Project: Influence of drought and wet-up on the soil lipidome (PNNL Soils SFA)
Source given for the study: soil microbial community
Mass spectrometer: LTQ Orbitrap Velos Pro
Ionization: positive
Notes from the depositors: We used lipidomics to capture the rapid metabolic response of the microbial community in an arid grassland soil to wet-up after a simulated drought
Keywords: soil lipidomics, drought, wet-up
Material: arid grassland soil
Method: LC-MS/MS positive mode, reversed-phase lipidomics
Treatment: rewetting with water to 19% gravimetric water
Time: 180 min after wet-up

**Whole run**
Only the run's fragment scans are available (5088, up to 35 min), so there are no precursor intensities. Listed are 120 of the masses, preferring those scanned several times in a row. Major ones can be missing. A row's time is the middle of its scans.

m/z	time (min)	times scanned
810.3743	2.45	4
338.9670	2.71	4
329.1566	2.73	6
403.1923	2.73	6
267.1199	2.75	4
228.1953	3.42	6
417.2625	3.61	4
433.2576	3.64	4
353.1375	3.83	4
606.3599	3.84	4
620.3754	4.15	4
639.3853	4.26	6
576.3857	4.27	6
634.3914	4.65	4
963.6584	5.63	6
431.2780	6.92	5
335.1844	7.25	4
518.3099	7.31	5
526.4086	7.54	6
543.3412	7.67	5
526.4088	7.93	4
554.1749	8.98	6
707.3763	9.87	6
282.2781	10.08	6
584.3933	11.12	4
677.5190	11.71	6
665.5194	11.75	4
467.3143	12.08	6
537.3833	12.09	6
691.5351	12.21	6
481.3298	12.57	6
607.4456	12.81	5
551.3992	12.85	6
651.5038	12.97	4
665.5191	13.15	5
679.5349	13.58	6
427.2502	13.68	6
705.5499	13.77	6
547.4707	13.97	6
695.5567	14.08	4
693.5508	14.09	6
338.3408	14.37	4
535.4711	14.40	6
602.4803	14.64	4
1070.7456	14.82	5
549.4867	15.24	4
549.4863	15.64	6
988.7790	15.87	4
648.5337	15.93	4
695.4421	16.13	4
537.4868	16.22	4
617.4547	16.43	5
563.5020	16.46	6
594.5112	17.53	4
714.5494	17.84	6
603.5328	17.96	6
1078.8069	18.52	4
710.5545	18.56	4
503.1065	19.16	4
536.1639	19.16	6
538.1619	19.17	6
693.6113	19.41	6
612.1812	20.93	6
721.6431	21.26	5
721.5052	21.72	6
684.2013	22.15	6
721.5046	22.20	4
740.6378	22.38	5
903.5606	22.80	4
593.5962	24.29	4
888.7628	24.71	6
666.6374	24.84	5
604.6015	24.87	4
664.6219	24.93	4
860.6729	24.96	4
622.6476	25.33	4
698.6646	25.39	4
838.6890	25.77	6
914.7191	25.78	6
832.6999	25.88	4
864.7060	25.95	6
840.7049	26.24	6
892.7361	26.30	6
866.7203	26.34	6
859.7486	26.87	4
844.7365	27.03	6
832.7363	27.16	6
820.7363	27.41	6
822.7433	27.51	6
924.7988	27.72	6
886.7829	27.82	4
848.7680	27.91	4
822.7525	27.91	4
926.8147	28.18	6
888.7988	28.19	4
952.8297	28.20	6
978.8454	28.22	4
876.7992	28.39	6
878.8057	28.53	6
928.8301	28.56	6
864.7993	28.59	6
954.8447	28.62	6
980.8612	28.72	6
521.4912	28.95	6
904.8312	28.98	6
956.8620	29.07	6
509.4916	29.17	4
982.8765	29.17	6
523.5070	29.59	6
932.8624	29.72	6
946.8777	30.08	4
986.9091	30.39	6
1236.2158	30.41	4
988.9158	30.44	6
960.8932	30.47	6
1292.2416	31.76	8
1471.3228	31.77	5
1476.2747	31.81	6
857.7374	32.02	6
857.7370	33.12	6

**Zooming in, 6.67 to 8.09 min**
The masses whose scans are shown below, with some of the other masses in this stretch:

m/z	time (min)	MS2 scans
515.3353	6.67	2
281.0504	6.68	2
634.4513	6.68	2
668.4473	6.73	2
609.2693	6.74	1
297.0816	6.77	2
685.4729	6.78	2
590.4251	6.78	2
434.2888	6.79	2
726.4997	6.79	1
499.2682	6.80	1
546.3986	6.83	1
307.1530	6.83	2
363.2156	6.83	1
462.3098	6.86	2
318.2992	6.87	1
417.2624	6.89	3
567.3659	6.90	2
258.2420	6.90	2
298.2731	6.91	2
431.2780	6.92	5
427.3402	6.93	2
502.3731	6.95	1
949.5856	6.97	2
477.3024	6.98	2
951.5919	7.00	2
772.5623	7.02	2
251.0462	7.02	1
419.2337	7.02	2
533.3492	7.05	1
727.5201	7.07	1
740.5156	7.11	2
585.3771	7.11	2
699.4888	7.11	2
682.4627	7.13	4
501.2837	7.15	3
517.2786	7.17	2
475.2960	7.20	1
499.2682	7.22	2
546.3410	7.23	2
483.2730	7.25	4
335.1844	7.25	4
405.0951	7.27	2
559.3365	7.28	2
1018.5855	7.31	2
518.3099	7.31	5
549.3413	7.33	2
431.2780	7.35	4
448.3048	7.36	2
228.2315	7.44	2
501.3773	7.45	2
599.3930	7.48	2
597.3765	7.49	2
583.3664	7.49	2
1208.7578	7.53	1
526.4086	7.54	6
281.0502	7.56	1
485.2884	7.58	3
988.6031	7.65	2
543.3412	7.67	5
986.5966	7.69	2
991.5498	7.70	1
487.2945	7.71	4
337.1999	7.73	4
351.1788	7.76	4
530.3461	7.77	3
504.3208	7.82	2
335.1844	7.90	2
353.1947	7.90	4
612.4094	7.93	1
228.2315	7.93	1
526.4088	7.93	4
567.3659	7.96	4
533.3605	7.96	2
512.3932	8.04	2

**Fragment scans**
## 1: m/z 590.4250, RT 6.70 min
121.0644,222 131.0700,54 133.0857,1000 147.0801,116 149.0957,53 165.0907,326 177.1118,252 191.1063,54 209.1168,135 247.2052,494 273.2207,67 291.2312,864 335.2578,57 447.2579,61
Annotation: Tentatively CCCCCCCCCc1ccc(OCCOCCOCCOCCOCCOCCOCCOCCO)cc1 or a related isomer (C31H56O9, [M+NH4]+). Confidence 0.52.
Peak assignments: 447.2579 C22H39O9+; 291.2312 C19H31O2+; 273.2207 C19H29O+; 247.2052 C17H27O+; 209.1168 C12H17O3+; 191.1063 C12H15O2+; 165.0907 C10H13O2+; 149.0957 C10H13O+; 147.0801 C10H11O+; 131.0700 C6H11O3+; 121.0644 C8H9O+
Ranked candidates for C31H56O9 [M+NH4]+: 0.32 CCCCCCCCCc1ccc(OCCOCCOCCOCCOCCOCCOCCOCCO)cc1; 0.06 CCCCCCC(C)(C)c1ccc(OCCOCCOCCOCCOCCOCCOCCOCCO)cc1; 0.04 CCC(C)CCC(CC)c1ccc(OCCOCCOCCOCCOCCOCCOCCOCCO)cc1; 0.04 CCCCC(CCCC)c1ccc(OCCOCCOCCOCCOCCOCCOCCOCCO)cc1; 0.03 CCCCCC(C)(CC)c1ccc(OCCOCCOCCOCCOCCOCCOCCOCCO)cc1; 0.51 something else

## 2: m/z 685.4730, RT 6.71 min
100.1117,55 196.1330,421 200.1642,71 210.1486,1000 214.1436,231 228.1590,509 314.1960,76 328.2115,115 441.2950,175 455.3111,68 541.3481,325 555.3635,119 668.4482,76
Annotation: C35H65N4O9+; most likely C35H61N3O9 as [M+NH4]+. No structure assigned. Confidence 0.98. Class: Peptidomimetics.
Peak assignments: 668.4482 C35H62N3O9+; 555.3635 C29H51N2O8+; 541.3481 C28H49N2O8+; 455.3111 C24H43N2O6+; 441.2950 C23H41N2O6+; 328.2115 C17H30NO5+; 314.1960 C16H28NO5+; 228.1590 C12H22NO3+; 214.1436 C11H20NO3+; 210.1486 C12H20NO2+; 200.1642 C11H22NO2+; 196.1330 C11H18NO2+; 100.1117 C6H14N+
Ranked candidates for C35H61N3O9 [M+NH4]+: 0.10 Enniatin A1, CCC(C)C1C(=O)OC(C(C)C)C(=O)N(C)C(C(C)CC)C(=O)OC(C(C)C)C(=O)N(C)C(C(C)C)C(=O)OC(C(C)C)C(=O)N1C; 0.03 CCC(C)C1C(=O)OC(C(C)C)C(=O)N(C)C(CC(C)C)C(=O)OC(C(C)C)C(=O)N(C)C(C(C)C)C(=O)OC(C(C)C)C(=O)N1C; 0.87 something else

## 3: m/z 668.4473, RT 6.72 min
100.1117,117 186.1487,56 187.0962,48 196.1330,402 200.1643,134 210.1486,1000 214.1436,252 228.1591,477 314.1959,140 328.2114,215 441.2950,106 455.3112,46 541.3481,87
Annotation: Appears at about the same time as scan 2, and the two masses fit one molecule, C35H61N3O9, as [M+NH4]+ there and [M+H]+ here. Tentatively CCC(C)C1C(=O)OC(C(C)C)C(=O)N(C)C(CC(C)C)C(=O)OC(C(C)C)C(=O)N(C)C(C(C)C)C(=O)OC(C(C)C)C(=O)N1C or a related isomer (C35H61N3O9, [M+H]+). Confidence 0.52. Class: Peptidomimetics.
Peak assignments: 541.3481 C28H49N2O8+; 455.3112 C24H43N2O6+; 441.2950 C23H41N2O6+; 328.2114 C17H30NO5+; 314.1959 C16H28NO5+; 228.1591 C12H22NO3+; 214.1436 C11H20NO3+; 210.1486 C12H20NO2+; 200.1643 C11H22NO2+; 196.1330 C11H18NO2+; 187.0962 C9H15O4+; 186.1487 C10H20NO2+; 100.1117 C6H14N+

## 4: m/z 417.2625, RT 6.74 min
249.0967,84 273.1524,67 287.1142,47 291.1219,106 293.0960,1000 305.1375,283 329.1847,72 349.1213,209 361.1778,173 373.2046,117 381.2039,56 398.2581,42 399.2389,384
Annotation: Ion formula C25H37O5+; adduct and structure open. A better scan would help confirm this. Some main peaks are unassigned, so the spectrum may be mixed.

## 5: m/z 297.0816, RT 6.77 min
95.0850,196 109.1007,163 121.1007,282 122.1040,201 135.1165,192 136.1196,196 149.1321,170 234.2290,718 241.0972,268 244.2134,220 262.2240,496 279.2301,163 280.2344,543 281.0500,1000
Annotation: Low-mass fragments fit 95.0850 C7H11+.

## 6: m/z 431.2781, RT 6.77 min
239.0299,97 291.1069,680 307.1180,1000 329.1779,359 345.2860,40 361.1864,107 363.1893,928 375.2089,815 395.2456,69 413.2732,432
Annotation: Ion formula C26H39O5+; adduct and structure open. A better scan would help confirm this. Some main peaks are unassigned, so the spectrum may be mixed.

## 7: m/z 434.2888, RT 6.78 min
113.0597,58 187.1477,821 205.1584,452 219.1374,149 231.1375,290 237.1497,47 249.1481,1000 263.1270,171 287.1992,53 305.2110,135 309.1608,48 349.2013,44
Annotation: Ion formula probably C25H40NO5+. Confidence 0.72.
Peak assignments: 349.2013 C20H29O5+; 305.2110 C19H29O3+; 287.1992 C19H27O2+; 263.1270 C15H19O4+; 249.1481 C15H21O3+; 231.1375 C15H19O2+; 219.1374 C14H19O2+; 205.1584 C14H21O+; 187.1477 C14H19+; 113.0597 C6H9O2+

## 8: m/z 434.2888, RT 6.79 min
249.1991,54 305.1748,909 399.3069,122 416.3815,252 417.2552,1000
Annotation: Ion formula probably C25H40NO5+. A better scan would help confirm this. Some main peaks are unassigned, so the spectrum may be mixed.

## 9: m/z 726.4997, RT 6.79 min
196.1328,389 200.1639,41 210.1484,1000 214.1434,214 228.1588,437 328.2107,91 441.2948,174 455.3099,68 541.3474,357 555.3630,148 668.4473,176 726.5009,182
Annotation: Ion formula C37H68N5O9+; adduct and structure open. Another ion of the same compound would help confirm this. Confidence 0.90.
Peak assignments: 726.5009 C37H68N5O9+ precursor; 668.4473 C35H62N3O9+; 555.3630 C29H51N2O8+; 541.3474 C28H49N2O8+; 455.3099 C24H43N2O6+; 441.2948 C23H41N2O6+; 328.2107 C17H30NO5+; 228.1588 C12H22NO3+; 214.1434 C11H20NO3+; 210.1484 C12H20NO2+; 200.1639 C11H22NO2+; 196.1328 C11H18NO2+

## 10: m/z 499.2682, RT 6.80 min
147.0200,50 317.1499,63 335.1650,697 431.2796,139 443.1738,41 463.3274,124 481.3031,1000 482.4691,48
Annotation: Ion formula probably C29H39O7+. A better scan would help confirm this. Some main peaks are unassigned, so the spectrum may be mixed.

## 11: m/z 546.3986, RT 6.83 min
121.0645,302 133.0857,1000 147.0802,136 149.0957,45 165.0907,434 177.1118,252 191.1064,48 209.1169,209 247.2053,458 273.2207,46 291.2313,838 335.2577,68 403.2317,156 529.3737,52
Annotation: Tentatively CCCCCCCCCc1ccc(OCCOCCOCCOCCOCCOCCOCCO)cc1 or a related isomer (C29H52O8, [M+NH4]+). Confidence 0.51.
Peak assignments: 529.3737 C29H53O8+; 403.2317 C20H35O8+; 291.2313 C19H31O2+; 273.2207 C19H29O+; 247.2053 C17H27O+; 209.1169 C12H17O3+; 191.1064 C12H15O2+; 165.0907 C10H13O2+; 149.0957 C10H13O+; 147.0802 C10H11O+; 121.0645 C8H9O+
Ranked candidates for C29H52O8 [M+NH4]+: 0.21 CCCCCCCCCc1ccc(OCCOCCOCCOCCOCCOCCOCCO)cc1; 0.17 CCCCCCC(C)(C)c1ccc(OCCOCCOCCOCCOCCOCCOCCO)cc1; 0.62 something else

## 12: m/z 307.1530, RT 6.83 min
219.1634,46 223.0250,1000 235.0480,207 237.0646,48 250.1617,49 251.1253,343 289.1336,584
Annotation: Ion formula probably C17H23O5+. Some main peaks are unassigned, so the spectrum may be mixed.

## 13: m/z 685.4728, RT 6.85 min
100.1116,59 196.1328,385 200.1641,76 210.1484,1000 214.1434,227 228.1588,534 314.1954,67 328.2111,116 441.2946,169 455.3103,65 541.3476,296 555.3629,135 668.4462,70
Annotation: Comes out with scan 3, and the two masses fit one molecule, C35H61N3O9, as [M+H]+ there and [M+NH4]+ here. That would make the ion C35H65N4O9+.
Peak assignments: 668.4462 C35H62N3O9+; 555.3629 C29H51N2O8+; 541.3476 C28H49N2O8+; 455.3103 C24H43N2O6+; 441.2946 C23H41N2O6+; 328.2111 C17H30NO5+; 314.1954 C16H28NO5+; 228.1588 C12H22NO3+; 214.1434 C11H20NO3+; 210.1484 C12H20NO2+; 200.1641 C11H22NO2+; 196.1328 C11H18NO2+; 100.1116 C6H14N+
Ranked candidates for C35H61N3O9 [M+NH4]+: 0.10 Enniatin A1, CCC(C)C1C(=O)OC(C(C)C)C(=O)N(C)C(C(C)CC)C(=O)OC(C(C)C)C(=O)N(C)C(C(C)C)C(=O)OC(C(C)C)C(=O)N1C; 0.03 CCC(C)C1C(=O)OC(C(C)C)C(=O)N(C)C(CC(C)C)C(=O)OC(C(C)C)C(=O)N(C)C(C(C)C)C(=O)OC(C(C)C)C(=O)N1C; 0.87 something else

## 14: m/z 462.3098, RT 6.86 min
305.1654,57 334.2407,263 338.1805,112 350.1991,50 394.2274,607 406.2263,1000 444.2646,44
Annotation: Ion formula C29H40N3O2+; adduct and structure open. A better scan would help confirm this. Some main peaks are unassigned, so the spectrum may be mixed.

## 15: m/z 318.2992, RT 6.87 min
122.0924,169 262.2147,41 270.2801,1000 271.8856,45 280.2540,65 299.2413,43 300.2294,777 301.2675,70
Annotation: Ion formula probably C18H40NO3+.

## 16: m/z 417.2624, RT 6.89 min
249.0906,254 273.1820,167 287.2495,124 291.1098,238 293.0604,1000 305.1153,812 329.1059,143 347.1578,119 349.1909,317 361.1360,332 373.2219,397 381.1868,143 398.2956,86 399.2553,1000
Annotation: Ion formula probably C25H37O5+. A better scan would help confirm this. Some main peaks are unassigned, so the spectrum may be mixed.

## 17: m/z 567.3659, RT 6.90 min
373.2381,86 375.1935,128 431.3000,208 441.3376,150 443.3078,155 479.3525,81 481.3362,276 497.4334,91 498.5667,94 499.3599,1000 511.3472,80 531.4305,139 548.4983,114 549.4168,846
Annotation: Ion formula C35H51O6+; adduct and structure open. A better scan would help confirm this. Some main peaks are unassigned, so the spectrum may be mixed.

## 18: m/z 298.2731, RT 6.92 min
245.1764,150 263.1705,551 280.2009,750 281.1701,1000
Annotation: Ion formula probably C18H36NO2+. Some main peaks are unassigned, so the spectrum may be mixed.

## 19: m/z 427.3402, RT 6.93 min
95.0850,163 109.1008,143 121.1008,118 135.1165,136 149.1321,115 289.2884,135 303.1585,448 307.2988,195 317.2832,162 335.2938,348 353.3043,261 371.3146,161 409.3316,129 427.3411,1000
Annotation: Ion formula probably C25H47O5+. Confidence 0.80.
Peak assignments: 427.3411 C25H47O5+ precursor; 409.3316 C25H45O4+; 371.3146 C22H43O4+; 353.3043 C22H41O3+; 335.2938 C22H39O2+; 317.2832 C22H37O+; 307.2988 C21H39O+; 289.2884 C21H37+; 149.1321 C11H17+; 135.1165 C10H15+; 121.1008 C9H13+; 109.1008 C8H13+; 95.0850 C7H11+

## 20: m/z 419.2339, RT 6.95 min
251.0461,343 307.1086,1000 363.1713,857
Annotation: Tentatively CC(C)(C)c1ccc(OP(=O)(O)Oc2ccccc2C(C)(C)C)c(C(C)(C)C)c1 or a related isomer (C24H35O4P, [M+H]+). Confidence 0.50. Class: Organic phosphoric acids and derivatives.
Peak assignments: 363.1713 C20H28O4P+; 307.1086 C16H20O4P+; 251.0461 C12H12O4P+
Ranked candidates for C24H35O4P [M+H]+: 0.22 CC(C)(C)c1ccc(OP(=O)(O)Oc2ccccc2C(C)(C)C)c(C(C)(C)C)c1; 0.05 CC(C)(C)c1ccc(OP(=O)(O)Oc2ccc(C(C)(C)C)cc2C(C)(C)C)cc1 (in silico); 0.73 something else

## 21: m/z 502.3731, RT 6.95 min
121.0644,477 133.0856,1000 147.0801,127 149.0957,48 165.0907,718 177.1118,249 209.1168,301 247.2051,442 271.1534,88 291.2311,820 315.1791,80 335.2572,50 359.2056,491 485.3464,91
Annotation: Tentatively CCCCCCCCCc1ccc(OCCOCCOCCOCCOCCOCCO)cc1 or a related isomer (C27H48O7, [M+NH4]+). Confidence 0.52. Class: Benzene and substituted derivatives.
Peak assignments: 485.3464 C27H49O7+; 359.2056 C18H31O7+; 315.1791 C16H27O6+; 271.1534 C14H23O5+; 247.2051 C17H27O+; 209.1168 C12H17O3+; 165.0907 C10H13O2+; 149.0957 C10H13O+; 147.0801 C10H11O+; 121.0644 C8H9O+
Ranked candidates for C27H48O7 [M+NH4]+: 0.37 CCCCCCCCCc1ccc(OCCOCCOCCOCCOCCOCCO)cc1; 0.29 CCCCCCC(C)(C)c1ccc(OCCOCCOCCOCCOCCOCCO)cc1; 0.04 CCC(C)CCC(CC)c1ccc(OCCOCCOCCOCCOCCOCCO)cc1; 0.30 something else

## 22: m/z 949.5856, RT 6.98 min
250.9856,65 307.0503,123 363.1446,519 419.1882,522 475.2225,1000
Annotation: Ion formula probably C56H87O8P2+. A better scan would help confirm this.

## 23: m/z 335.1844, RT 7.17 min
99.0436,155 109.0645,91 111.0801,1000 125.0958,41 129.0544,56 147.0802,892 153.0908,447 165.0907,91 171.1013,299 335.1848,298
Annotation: Ion formula probably C19H27O5+. Confidence 0.52.
Peak assignments: 335.1848 C19H27O5+ precursor; 171.1013 C9H15O3+; 165.0907 C10H13O2+; 153.0908 C9H13O2+; 147.0802 C10H11O+; 129.0544 C6H9O3+; 125.0958 C8H13O+; 111.0801 C7H11O+; 109.0645 C7H9O+; 99.0436 C5H7O2+

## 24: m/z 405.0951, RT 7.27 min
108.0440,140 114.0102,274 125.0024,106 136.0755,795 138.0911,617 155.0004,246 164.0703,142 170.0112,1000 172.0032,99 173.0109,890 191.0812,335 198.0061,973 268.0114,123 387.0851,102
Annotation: Likely CCOc1ccc(NC(=O)C(N=Nc2ccc(Cl)cc2[N+](=O)[O-])C(C)=O)cc1 (C18H17ClN4O5, [M+H]+). Confidence 0.73.
Peak assignments: 387.0851 C18H16ClN4O4+; 268.0114 C10H7ClN3O4+ (piece *C(=O)C(N=Nc1ccc(Cl)cc1[N+](=O)[O-])C(C)=O); 198.0061 C7H5ClN3O2+; 191.0812 C10H11N2O2+; 173.0109 C6H6ClN2O2+; 170.0112 C6H5ClN3O+; 164.0703 C9H10NO2+ (piece *C(=O)Nc1ccc(OCC)cc1); 155.0004 C6H4ClN2O+; 138.0911 C8H12NO+ (piece *Nc1ccc(OCC)cc1); 136.0755 C8H10NO+ (piece *Nc1ccc(OCC)cc1); 125.0024 C6H4ClN+•; 114.0102 C5H5ClN+; 108.0440 C6H6NO+
Ranked candidates for C18H17ClN4O5 [M+H]+: 0.73 CCOc1ccc(NC(=O)C(N=Nc2ccc(Cl)cc2[N+](=O)[O-])C(C)=O)cc1; 0.27 something else

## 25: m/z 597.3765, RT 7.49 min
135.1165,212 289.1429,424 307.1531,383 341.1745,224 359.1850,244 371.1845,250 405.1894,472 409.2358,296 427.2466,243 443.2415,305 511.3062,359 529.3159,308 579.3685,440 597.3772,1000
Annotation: Ion formula C36H53O7+; adduct and structure open. Confidence 0.92. Class: Prenol lipids.
Peak assignments: 597.3772 C36H53O7+ precursor; 579.3685 C36H51O6+; 529.3159 C31H45O7+; 443.2415 C26H35O6+; 427.2466 C26H35O5+; 409.2358 C26H33O4+; 405.1894 C22H29O7+; 371.1845 C22H27O5+; 359.1850 C21H27O5+; 341.1745 C21H25O4+; 307.1531 C17H23O5+; 289.1429 C17H21O4+; 135.1165 C10H15+

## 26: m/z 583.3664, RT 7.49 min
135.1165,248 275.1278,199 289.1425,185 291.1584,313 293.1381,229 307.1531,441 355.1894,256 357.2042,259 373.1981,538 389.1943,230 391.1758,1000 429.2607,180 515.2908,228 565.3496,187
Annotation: Low-mass fragments fit 135.1165 C10H15+.

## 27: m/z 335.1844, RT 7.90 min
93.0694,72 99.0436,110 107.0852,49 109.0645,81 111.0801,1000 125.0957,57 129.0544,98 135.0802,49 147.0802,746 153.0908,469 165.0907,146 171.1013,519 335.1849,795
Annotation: Ion formula probably C19H27O5+. Confidence 0.52.
Peak assignments: 335.1849 C19H27O5+ precursor; 171.1013 C9H15O3+; 165.0907 C10H13O2+; 153.0908 C9H13O2+; 147.0802 C10H11O+; 135.0802 C9H11O+; 129.0544 C6H9O3+; 125.0957 C8H13O+; 111.0801 C7H11O+; 109.0645 C7H9O+; 107.0852 C8H11+; 99.0436 C5H7O2+; 93.0694 C7H9+

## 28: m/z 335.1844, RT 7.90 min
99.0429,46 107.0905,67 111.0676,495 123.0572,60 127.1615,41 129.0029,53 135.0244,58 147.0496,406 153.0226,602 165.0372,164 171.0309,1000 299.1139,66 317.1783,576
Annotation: Ion formula C19H27O5+; adduct and structure open. Another ion of the same compound would help confirm this. Some main peaks are unassigned, so the spectrum may be mixed.

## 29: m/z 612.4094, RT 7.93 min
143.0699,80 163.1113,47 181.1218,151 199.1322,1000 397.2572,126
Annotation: C33H58NO9+; most likely C33H54O9 as [M+NH4]+. No structure assigned. Confidence 0.98. Class: Macrolides and analogues.
Peak assignments: 397.2572 C22H37O6+; 199.1322 C11H19O3+; 181.1218 C11H17O2+; 163.1113 C11H15O+; 143.0699 C7H11O3+
Ranked candidates for C33H54O9 [M+NH4]+: 0.16 CCC1CC2CCC(O2)C(C)C(=O)OC(CC)CC2CCC(O2)C(C)C(=O)OC(CC)CC2CCC(O2)C(C)C(=O)O1 (in silico); 0.84 something else

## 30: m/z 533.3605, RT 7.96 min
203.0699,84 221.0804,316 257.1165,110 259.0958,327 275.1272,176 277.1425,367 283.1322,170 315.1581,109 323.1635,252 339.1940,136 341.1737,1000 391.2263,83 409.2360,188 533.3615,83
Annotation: Ion formula probably C35H49O4+. Another ion of the same compound would help confirm this. Confidence 0.54.
Peak assignments: 533.3615 C35H49O4+ precursor; 409.2360 C26H33O4+; 391.2263 C26H31O3+; 341.1737 C21H25O4+; 339.1940 C22H27O3+; 323.1635 C21H23O3+; 315.1581 C19H23O4+; 283.1322 C18H19O3+; 277.1425 C16H21O4+; 275.1272 C16H19O4+; 259.0958 C15H15O4+; 257.1165 C16H17O3+; 221.0804 C12H13O4+; 203.0699 C12H11O3+

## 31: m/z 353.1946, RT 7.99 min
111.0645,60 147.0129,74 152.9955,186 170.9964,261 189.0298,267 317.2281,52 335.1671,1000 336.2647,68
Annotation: Ion formula C19H29O6+; adduct and structure open. A better scan would help confirm this. Some main peaks are unassigned, so the spectrum may be mixed.

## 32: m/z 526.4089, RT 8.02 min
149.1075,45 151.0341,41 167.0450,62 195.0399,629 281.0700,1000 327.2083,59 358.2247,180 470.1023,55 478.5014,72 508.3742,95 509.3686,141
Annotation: Ion formula probably C30H56NO6+. A better scan would help confirm this.

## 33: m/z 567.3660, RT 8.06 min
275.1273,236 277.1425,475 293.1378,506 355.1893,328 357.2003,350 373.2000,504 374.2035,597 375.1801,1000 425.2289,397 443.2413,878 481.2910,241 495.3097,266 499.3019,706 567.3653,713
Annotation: C35H51O6+; most likely C35H50O6 as [M+H]+. No structure assigned. Confidence 0.84.
Peak assignments: 567.3653 C35H51O6+ precursor; 495.3097 C31H43O5+; 443.2413 C26H35O6+; 375.1801 C21H27O6+; 373.2000 C22H29O5+; 355.1893 C22H27O4+; 293.1378 C16H21O5+; 277.1425 C16H21O4+; 275.1273 C16H19O4+

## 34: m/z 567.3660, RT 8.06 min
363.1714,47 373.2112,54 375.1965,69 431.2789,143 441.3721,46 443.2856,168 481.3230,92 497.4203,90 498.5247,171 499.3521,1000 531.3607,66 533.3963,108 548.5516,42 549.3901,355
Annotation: Ion formula probably C35H51O6+. A better scan would help confirm this. Some main peaks are unassigned, so the spectrum may be mixed.

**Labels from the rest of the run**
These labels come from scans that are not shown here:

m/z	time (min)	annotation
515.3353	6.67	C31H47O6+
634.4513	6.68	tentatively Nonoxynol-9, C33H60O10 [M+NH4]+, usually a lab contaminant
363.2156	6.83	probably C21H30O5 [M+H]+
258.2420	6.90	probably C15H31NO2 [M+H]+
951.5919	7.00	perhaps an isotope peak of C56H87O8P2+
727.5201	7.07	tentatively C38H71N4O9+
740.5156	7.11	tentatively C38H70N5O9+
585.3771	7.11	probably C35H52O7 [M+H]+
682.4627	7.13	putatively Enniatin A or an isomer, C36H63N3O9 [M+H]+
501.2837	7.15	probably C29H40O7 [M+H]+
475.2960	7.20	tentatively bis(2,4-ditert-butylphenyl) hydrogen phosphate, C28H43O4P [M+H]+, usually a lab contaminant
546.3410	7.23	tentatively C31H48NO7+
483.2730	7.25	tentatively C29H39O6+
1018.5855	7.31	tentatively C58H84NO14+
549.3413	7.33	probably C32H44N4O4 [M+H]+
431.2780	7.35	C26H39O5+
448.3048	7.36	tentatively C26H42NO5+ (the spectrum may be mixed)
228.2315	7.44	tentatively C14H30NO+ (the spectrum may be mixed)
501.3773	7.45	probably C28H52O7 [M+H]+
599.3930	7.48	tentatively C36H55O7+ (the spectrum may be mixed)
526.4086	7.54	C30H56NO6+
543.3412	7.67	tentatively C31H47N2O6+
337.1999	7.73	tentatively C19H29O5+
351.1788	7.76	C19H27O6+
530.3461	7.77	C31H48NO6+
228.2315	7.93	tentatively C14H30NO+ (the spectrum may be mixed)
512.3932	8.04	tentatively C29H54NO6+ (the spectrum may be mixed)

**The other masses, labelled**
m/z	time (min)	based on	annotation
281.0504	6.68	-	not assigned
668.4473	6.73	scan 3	tentatively CCC(C)C1C(=O)OC(C(C)C)C(=O)N(C)C(CC(C)C)C(=O)OC(C(C)C)C(=O)N(C)C(C(C)C)C(=O)OC(C(C)C)C(=O)N1C or an isomer, C35H61N3O9 [M+H]+
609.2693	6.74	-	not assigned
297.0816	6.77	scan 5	not assigned
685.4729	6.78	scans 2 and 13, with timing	probably [M+NH4]+ of the molecule that gives 668.4473 (C35H61N3O9)
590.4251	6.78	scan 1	tentatively CCCCCCCCCc1ccc(OCCOCCOCCOCCOCCOCCOCCOCCO)cc1 or an isomer, C31H56O9 [M+NH4]+, usually a lab contaminant
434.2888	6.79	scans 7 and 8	tentatively C25H40NO5+
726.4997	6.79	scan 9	probably C37H68N5O9+
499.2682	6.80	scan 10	tentatively C29H39O7+ (the spectrum may be mixed)
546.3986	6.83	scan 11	tentatively CCCCCCCCCc1ccc(OCCOCCOCCOCCOCCOCCOCCO)cc1 or an isomer, C29H52O8 [M+NH4]+, usually a lab contaminant
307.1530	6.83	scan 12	tentatively C17H23O5+ (the spectrum may be mixed)
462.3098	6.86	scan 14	probably C29H40N3O2+ (the spectrum may be mixed)
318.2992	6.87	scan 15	tentatively C18H40NO3+
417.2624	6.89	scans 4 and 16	probably C25H37O5+ (the spectrum may be mixed)
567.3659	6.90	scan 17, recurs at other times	probably C35H51O6+ (the spectrum may be mixed) (perhaps background, or a peak's tail)
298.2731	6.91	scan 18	tentatively C18H36NO2+ (the spectrum may be mixed)
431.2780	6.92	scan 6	probably C26H39O5+ (the spectrum may be mixed)
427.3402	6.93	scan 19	tentatively C25H47O5+
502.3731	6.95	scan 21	tentatively CCCCCCCCCc1ccc(OCCOCCOCCOCCOCCOCCO)cc1 or an isomer, C27H48O7 [M+NH4]+, usually a lab contaminant
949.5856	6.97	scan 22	tentatively C56H87O8P2+
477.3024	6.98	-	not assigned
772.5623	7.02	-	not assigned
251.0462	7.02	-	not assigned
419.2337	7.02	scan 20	tentatively CC(C)(C)c1ccc(OP(=O)(O)Oc2ccccc2C(C)(C)C)c(C(C)(C)C)c1 or an isomer, C24H35O4P [M+H]+, usually a lab contaminant
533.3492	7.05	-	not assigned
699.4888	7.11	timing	probably [M+NH4]+ of the molecule that gives 682.4627 (putatively Enniatin A or an isomer)
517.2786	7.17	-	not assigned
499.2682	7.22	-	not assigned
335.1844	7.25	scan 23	tentatively C19H27O5+
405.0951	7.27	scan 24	likely CCOc1ccc(NC(=O)C(N=Nc2ccc(Cl)cc2[N+](=O)[O-])C(C)=O)cc1, C18H17ClN4O5 [M+H]+
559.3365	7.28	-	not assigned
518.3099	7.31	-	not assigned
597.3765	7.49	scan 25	C36H53O7+
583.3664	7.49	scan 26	not assigned
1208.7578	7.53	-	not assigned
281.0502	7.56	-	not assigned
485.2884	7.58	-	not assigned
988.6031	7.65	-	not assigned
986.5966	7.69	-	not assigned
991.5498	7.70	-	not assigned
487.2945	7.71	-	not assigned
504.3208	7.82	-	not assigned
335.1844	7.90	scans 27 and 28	tentatively C19H27O5+
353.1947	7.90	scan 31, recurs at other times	probably C19H29O6+ (the spectrum may be mixed) (perhaps background, or a peak's tail)
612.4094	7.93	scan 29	probably C33H54O9 [M+NH4]+
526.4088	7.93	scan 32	tentatively C30H56NO6+
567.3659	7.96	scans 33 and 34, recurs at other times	probably C35H50O6 [M+H]+ (perhaps background, or a peak's tail)
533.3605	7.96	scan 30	tentatively C35H49O4+

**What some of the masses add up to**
- At 6.73 min, 2 masses probably come from one molecule, tentatively CCC(C)C1C(=O)OC(C(C)C)C(=O)N(C)C(CC(C)C)C(=O)OC(C(C)C)C(=O)N(C)C(C(C)C)C(=O)OC(C(C)C)C(=O)N1C or an isomer (C35H61N3O9): 668.4473 [M+H]+ and 685.4729 [M+NH4]+.
- At 7.13 min, 2 masses probably come from one molecule, putatively Enniatin A or an isomer (C36H63N3O9): 682.4627 [M+H]+ and 699.4888 [M+NH4]+.